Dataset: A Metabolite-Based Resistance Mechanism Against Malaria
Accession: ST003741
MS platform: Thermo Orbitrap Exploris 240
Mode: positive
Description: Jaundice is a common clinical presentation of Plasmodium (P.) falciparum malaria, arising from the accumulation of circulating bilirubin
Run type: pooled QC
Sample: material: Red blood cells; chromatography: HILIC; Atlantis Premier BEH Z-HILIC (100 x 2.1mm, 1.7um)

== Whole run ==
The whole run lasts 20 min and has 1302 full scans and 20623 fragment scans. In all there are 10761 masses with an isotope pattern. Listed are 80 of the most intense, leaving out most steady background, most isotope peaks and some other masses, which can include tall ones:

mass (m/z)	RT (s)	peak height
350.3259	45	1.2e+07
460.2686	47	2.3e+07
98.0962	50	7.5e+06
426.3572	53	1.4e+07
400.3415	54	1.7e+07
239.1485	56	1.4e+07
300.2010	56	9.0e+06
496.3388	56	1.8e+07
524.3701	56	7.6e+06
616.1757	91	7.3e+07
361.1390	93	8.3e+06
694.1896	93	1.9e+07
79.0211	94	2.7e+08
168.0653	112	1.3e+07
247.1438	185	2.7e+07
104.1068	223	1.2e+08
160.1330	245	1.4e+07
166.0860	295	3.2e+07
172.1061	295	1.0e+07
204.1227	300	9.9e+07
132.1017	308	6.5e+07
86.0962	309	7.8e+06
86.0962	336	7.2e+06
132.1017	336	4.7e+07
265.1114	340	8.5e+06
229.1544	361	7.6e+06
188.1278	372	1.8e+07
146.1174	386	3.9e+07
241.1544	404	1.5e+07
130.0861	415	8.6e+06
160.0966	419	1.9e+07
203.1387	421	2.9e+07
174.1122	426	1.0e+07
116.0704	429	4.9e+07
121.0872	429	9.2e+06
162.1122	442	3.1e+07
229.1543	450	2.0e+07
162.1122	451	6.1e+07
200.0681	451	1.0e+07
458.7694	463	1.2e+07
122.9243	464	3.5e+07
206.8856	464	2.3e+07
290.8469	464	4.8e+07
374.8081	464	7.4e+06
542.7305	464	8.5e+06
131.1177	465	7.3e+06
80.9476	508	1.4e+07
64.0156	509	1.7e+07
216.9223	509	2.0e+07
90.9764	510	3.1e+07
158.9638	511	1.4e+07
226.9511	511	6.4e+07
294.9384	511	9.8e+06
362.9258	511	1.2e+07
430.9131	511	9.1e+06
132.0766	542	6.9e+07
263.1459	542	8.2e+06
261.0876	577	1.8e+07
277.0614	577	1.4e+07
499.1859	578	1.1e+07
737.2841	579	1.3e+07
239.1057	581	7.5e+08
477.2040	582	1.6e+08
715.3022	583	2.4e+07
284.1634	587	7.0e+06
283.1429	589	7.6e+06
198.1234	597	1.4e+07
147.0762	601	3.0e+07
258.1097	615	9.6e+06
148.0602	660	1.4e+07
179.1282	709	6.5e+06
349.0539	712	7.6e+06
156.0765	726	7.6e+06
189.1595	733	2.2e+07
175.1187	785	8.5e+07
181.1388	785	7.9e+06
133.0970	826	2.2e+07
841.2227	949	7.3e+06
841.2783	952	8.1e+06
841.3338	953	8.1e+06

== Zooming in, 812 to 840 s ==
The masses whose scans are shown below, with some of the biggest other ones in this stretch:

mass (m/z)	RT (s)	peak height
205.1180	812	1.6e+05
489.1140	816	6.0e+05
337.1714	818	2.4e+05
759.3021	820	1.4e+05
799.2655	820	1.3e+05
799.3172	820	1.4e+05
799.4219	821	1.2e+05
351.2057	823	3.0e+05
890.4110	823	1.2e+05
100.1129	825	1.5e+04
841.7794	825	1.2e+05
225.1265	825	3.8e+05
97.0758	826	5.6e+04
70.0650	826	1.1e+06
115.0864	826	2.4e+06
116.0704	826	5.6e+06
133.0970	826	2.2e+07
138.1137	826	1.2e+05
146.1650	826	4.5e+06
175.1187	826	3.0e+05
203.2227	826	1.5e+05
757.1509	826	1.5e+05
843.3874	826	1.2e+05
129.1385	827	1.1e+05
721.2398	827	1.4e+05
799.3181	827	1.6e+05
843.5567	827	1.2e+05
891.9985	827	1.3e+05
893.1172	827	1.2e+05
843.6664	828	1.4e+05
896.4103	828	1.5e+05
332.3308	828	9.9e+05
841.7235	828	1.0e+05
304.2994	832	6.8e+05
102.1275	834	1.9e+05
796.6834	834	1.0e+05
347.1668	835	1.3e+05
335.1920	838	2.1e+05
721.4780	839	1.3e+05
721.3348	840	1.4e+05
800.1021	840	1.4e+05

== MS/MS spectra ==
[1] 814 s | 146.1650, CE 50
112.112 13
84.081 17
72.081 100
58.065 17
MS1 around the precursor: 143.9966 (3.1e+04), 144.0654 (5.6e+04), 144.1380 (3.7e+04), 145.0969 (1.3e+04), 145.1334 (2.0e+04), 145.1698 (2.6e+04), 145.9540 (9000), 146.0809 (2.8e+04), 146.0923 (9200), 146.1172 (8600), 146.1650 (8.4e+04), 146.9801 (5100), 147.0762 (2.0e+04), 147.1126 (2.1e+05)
C7H19N3, seen as [M+H]+; assigned to spermidine, NCCCCNCCCN. Confidence 0.93. Likely class: Organonitrogen compounds.
Structure candidates for C7H19N3 [M+H]+, most likely first:
  spermidine, NCCCCNCCCN (93%)
  other (7%)
Fragment ions:
  58.065: C3H8N+
  72.081: C4H10N+ from *CCCCN

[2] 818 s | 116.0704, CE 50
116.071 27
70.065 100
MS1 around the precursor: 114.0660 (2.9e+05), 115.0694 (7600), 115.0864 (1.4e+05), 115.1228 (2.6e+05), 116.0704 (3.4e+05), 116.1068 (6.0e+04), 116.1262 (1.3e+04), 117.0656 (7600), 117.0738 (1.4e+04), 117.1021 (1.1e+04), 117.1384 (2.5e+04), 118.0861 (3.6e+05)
Composition C5H10NO2+; not identified further. May be an in-source fragment. Confidence 1.00.
Fragment ions:
  70.065: C4H8N+
  116.071: C5H10NO2+ (precursor)

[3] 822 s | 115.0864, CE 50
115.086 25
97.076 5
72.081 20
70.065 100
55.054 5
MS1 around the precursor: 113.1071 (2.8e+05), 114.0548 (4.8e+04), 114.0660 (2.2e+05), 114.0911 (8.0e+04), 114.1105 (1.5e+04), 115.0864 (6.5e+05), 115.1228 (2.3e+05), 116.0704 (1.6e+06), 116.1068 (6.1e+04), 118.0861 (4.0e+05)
Composition C5H11N2O+; not identified further. Confidence 1.00.
Structure candidates, most likely first:
  3-aminopiperidin-2-one, NC1CCCNC1=O as [M+H]+ (34%)
  Ornithine, NCCCC(N)C(=O)O as [M+H-H2O]+ (28%)
  prolinamide, NC(=O)C1CCCN1 as [M+H]+ (7%)
  other (31%)
Fragment ions:
  55.054: C4H7+
  70.065: C4H8N+
  72.081: C4H10N+
  97.076: C5H9N2+
  115.086: C5H11N2O+ (precursor)

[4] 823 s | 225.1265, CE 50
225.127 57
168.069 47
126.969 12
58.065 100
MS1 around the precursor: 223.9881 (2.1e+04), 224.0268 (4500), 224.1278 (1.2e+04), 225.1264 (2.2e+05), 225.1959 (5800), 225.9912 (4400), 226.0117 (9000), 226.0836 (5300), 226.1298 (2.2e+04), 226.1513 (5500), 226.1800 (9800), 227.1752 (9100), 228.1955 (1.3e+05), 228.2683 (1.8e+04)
Composition C8H21N2O3S+; not identified further. Confidence 0.93.
Fragment ions:
  58.065: C3H8N+
  168.069: C5H14NO3S+
  225.127: C8H21N2O3S+ (precursor)

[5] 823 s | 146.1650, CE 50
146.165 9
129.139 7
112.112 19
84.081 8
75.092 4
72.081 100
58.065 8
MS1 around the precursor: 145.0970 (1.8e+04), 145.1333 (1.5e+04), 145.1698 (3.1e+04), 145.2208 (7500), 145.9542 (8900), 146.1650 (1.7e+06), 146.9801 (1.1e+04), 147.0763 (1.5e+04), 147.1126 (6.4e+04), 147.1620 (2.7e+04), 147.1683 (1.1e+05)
[M+H]+, C7H19N3, C(CCN)NCCCCN, spermidine [level 2].
Fragment ions:
  58.065: C3H8N+
  72.081: C4H10N+ from *CCCCN
  75.092: C3H11N2+
  129.139: C7H17N2+
  146.165: C7H20N3+ (precursor)

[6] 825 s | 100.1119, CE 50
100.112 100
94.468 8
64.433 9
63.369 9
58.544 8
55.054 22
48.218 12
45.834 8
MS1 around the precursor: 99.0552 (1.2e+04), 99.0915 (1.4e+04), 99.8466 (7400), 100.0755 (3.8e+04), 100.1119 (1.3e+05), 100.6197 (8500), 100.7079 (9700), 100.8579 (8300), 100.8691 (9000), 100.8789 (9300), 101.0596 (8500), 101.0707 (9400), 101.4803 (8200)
Composition C6H14N+; not identified further. This scan alone may not settle the call.

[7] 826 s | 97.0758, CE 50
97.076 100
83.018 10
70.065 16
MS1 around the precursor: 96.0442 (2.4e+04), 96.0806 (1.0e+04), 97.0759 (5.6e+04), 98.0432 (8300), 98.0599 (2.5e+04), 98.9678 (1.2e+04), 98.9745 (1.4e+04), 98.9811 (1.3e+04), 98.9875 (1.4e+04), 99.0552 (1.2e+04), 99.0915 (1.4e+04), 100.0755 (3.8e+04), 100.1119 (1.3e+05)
Composition C5H9N2+; not identified further. Confidence 0.98.
Fragment ions:
  70.065: C4H8N+
  97.076: C5H9N2+ (precursor)

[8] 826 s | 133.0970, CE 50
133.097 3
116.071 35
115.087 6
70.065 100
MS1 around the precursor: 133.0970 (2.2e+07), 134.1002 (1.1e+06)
Likely Ornithine, NCCCC(N)C(=O)O (C5H12N2O2, [M+H]+). Confidence 0.83.
Structure candidates for C5H12N2O2 [M+H]+, most likely first:
  Ornithine, NCCCC(N)C(=O)O (83%)
  other (17%)
Fragment ions:
  70.065: C4H8N+
  115.087: C5H11N2O+
  116.071: C5H10NO2+
  133.097: C5H13N2O2+ (precursor)

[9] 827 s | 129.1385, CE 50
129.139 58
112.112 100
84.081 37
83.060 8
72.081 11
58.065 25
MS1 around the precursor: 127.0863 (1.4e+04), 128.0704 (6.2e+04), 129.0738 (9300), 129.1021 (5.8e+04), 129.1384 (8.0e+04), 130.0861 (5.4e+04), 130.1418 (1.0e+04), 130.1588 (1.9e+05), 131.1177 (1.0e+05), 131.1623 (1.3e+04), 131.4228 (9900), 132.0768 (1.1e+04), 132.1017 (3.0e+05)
This mass peaks at the same time as that of scan 1, and the two masses fit one molecule, C7H19N3, as [M+H]+ there and [M+H-NH3]+ here. So this ion is probably C7H17N2+.
Fragment ions:
  58.065: C3H8N+
  72.081: C4H10N+
  84.081: C5H10N+
  112.112: C7H14N+
  129.139: C7H17N2+ (precursor)

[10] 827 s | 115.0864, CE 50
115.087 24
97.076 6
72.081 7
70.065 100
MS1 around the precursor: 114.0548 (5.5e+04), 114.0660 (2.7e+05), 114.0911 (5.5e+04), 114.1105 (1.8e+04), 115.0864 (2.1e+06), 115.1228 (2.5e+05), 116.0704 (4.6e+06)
Comes out with scan 8, and the two masses fit one molecule, C5H12N2O2, as [M+H]+ there and [M+H-H2O]+ here. The ion is then C5H11N2O+.
Structure candidates, most likely first:
  3-aminopiperidin-2-one, NC1CCCNC1=O as [M+H]+ (34%)
  Ornithine, NCCCC(N)C(=O)O as [M+H-H2O]+ (28%)
  prolinamide, NC(=O)C1CCCN1 as [M+H]+ (7%)
  other (31%)
Fragment ions:
  70.065: C4H8N+
  72.081: C4H10N+
  97.076: C5H9N2+
  115.087: C5H11N2O+ (precursor)

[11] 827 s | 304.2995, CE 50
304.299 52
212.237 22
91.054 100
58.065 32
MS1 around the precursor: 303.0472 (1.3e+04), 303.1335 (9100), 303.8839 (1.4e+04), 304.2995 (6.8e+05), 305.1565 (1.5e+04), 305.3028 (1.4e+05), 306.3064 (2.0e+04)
Composition C21H38N+; not identified further. Confidence 1.00.
Fragment ions:
  58.065: C3H8N+
  91.054: C7H7+
  212.237: C14H30N+
  304.299: C21H38N+ (precursor)

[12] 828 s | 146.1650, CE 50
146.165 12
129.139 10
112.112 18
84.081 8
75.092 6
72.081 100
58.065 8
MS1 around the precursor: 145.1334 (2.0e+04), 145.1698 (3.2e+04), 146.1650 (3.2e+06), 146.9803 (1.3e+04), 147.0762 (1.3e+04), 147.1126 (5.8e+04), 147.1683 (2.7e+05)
Putatively spermidine (C7H19N3, [M+H]+): NCCCCNCCCN.
Fragment ions:
  58.065: C3H8N+
  72.081: C4H10N+ from *CCCCN
  75.092: C3H11N2+
  129.139: C7H17N2+
  146.165: C7H20N3+ (precursor)

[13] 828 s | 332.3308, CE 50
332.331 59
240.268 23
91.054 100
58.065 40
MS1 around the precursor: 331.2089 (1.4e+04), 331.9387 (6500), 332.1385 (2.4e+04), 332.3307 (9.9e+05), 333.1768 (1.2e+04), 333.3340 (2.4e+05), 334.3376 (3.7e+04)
Benzyl-dimethyl-tetradecylammonium, CCCCCCCCCCCCCC[N+](C)(C)Cc1ccccc1 or a close isomer (C23H42N, [M]+). Confidence 0.96.
Fragment ions:
  58.065: C3H8N+
  91.054: C7H7+
  240.268: C16H34N+
  332.331: C23H42N+ (precursor)

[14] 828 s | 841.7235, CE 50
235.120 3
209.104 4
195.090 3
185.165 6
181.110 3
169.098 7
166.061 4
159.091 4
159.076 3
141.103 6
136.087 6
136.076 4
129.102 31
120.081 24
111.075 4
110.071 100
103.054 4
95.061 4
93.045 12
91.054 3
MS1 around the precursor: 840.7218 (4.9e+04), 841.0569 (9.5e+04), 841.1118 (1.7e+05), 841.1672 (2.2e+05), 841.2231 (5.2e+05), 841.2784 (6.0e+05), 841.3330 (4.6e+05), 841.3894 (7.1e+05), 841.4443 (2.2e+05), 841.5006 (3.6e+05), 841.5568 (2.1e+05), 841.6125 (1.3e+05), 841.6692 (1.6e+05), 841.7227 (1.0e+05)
Fragments with one fitting formula: 129.102 C6H13N2O+, 120.081 C8H10N+, 110.071 C5H8N3+, 93.045 C5H5N2+. No confident formula. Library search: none. The spectrum may be mixed.

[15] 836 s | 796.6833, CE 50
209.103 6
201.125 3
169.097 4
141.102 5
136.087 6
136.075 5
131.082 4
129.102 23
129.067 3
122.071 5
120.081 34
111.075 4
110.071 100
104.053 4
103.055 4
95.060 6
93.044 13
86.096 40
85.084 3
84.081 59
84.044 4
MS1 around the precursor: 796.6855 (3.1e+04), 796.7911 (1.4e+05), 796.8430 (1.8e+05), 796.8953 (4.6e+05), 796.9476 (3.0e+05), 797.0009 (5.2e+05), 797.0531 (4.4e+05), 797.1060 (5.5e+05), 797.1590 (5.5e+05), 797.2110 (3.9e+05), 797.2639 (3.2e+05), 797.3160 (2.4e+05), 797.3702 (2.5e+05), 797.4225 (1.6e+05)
Fragments with one fitting formula: 141.102 C7H13N2O+, 136.087 C7H10N3+, 136.075 C8H10NO+, 129.102 C6H13N2O+, 122.071 C6H8N3+, 120.081 C8H10N+, 110.071 C5H8N3+, 95.060 C5H7N2+, 93.044 C5H5N2+, 86.096 C5H12N+, 84.081 C5H10N+. No confident formula. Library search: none. The spectrum may be mixed.

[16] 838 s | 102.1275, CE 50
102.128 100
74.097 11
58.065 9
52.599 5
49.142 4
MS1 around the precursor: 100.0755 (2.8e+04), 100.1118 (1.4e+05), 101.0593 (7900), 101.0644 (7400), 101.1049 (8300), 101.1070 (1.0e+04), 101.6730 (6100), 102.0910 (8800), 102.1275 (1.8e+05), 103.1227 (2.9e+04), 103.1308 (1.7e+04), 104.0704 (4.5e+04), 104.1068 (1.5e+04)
C6H16N+; most likely C6H15N as [M+H]+. No structure assigned. Confidence 0.91. Likely class: Organonitrogen compounds.
Structure candidates for C6H15N [M+H]+, most likely first:
  Triethylamine, CCN(CC)CC (49%)
  other (51%)
Fragment ions:
  58.065: C3H8N+
  74.097: C4H12N+
  102.128: C6H16N+ (precursor)

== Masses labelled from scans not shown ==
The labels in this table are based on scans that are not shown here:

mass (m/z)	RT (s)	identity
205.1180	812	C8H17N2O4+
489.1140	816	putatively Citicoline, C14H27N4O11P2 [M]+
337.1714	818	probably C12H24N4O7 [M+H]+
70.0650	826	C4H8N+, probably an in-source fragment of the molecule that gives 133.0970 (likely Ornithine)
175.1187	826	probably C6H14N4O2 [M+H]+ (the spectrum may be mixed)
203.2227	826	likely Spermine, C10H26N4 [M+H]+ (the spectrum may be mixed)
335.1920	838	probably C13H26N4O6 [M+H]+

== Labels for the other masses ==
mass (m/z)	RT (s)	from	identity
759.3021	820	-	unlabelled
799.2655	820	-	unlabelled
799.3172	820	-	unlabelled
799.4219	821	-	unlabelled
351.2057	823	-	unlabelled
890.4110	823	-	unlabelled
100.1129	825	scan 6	probably C6H14N+
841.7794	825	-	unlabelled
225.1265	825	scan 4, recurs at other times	C8H21N2O3S+ (perhaps background, or a peak's tail)
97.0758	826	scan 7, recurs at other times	C5H9N2+ (perhaps background, or a peak's tail)
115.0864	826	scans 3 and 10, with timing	probably [M+H-H2O]+ of the molecule that gives 133.0970 (likely Ornithine)
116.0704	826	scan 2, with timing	probably [M+H-NH3]+ of the molecule that gives 133.0970 (likely Ornithine)
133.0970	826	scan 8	likely Ornithine, C5H12N2O2 [M+H]+
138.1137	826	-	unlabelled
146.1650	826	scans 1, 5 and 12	spermidine, C7H19N3 [M+H]+
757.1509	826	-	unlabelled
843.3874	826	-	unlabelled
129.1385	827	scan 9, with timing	probably [M+H-NH3]+ of the molecule that gives 146.1650 (spermidine)
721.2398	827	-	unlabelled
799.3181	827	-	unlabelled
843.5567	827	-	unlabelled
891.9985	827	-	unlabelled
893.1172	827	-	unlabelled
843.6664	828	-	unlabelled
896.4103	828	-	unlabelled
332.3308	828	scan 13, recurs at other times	Benzyl-dimethyl-tetradecylammonium or an isomer, C23H42N [M]+, usually a lab contaminant (perhaps background, or a peak's tail)
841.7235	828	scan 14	unlabelled
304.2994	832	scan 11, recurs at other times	C21H38N+ (perhaps background, or a peak's tail)
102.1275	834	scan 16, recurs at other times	probably C6H15N [M+H]+ (perhaps background, or a peak's tail)
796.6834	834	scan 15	unlabelled
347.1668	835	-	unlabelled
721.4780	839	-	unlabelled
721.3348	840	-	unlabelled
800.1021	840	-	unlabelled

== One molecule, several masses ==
- At 826 s, 4 masses probably come from one molecule, likely Ornithine (C5H12N2O2): 133.0970 [M+H]+, 115.0864 [M+H-H2O]+, 116.0704 [M+H-NH3]+ and 70.0650 fragment.
- At 826 s, 2 masses probably come from one molecule, spermidine (C7H19N3): 146.1650 [M+H]+ and 129.1385 [M+H-NH3]+.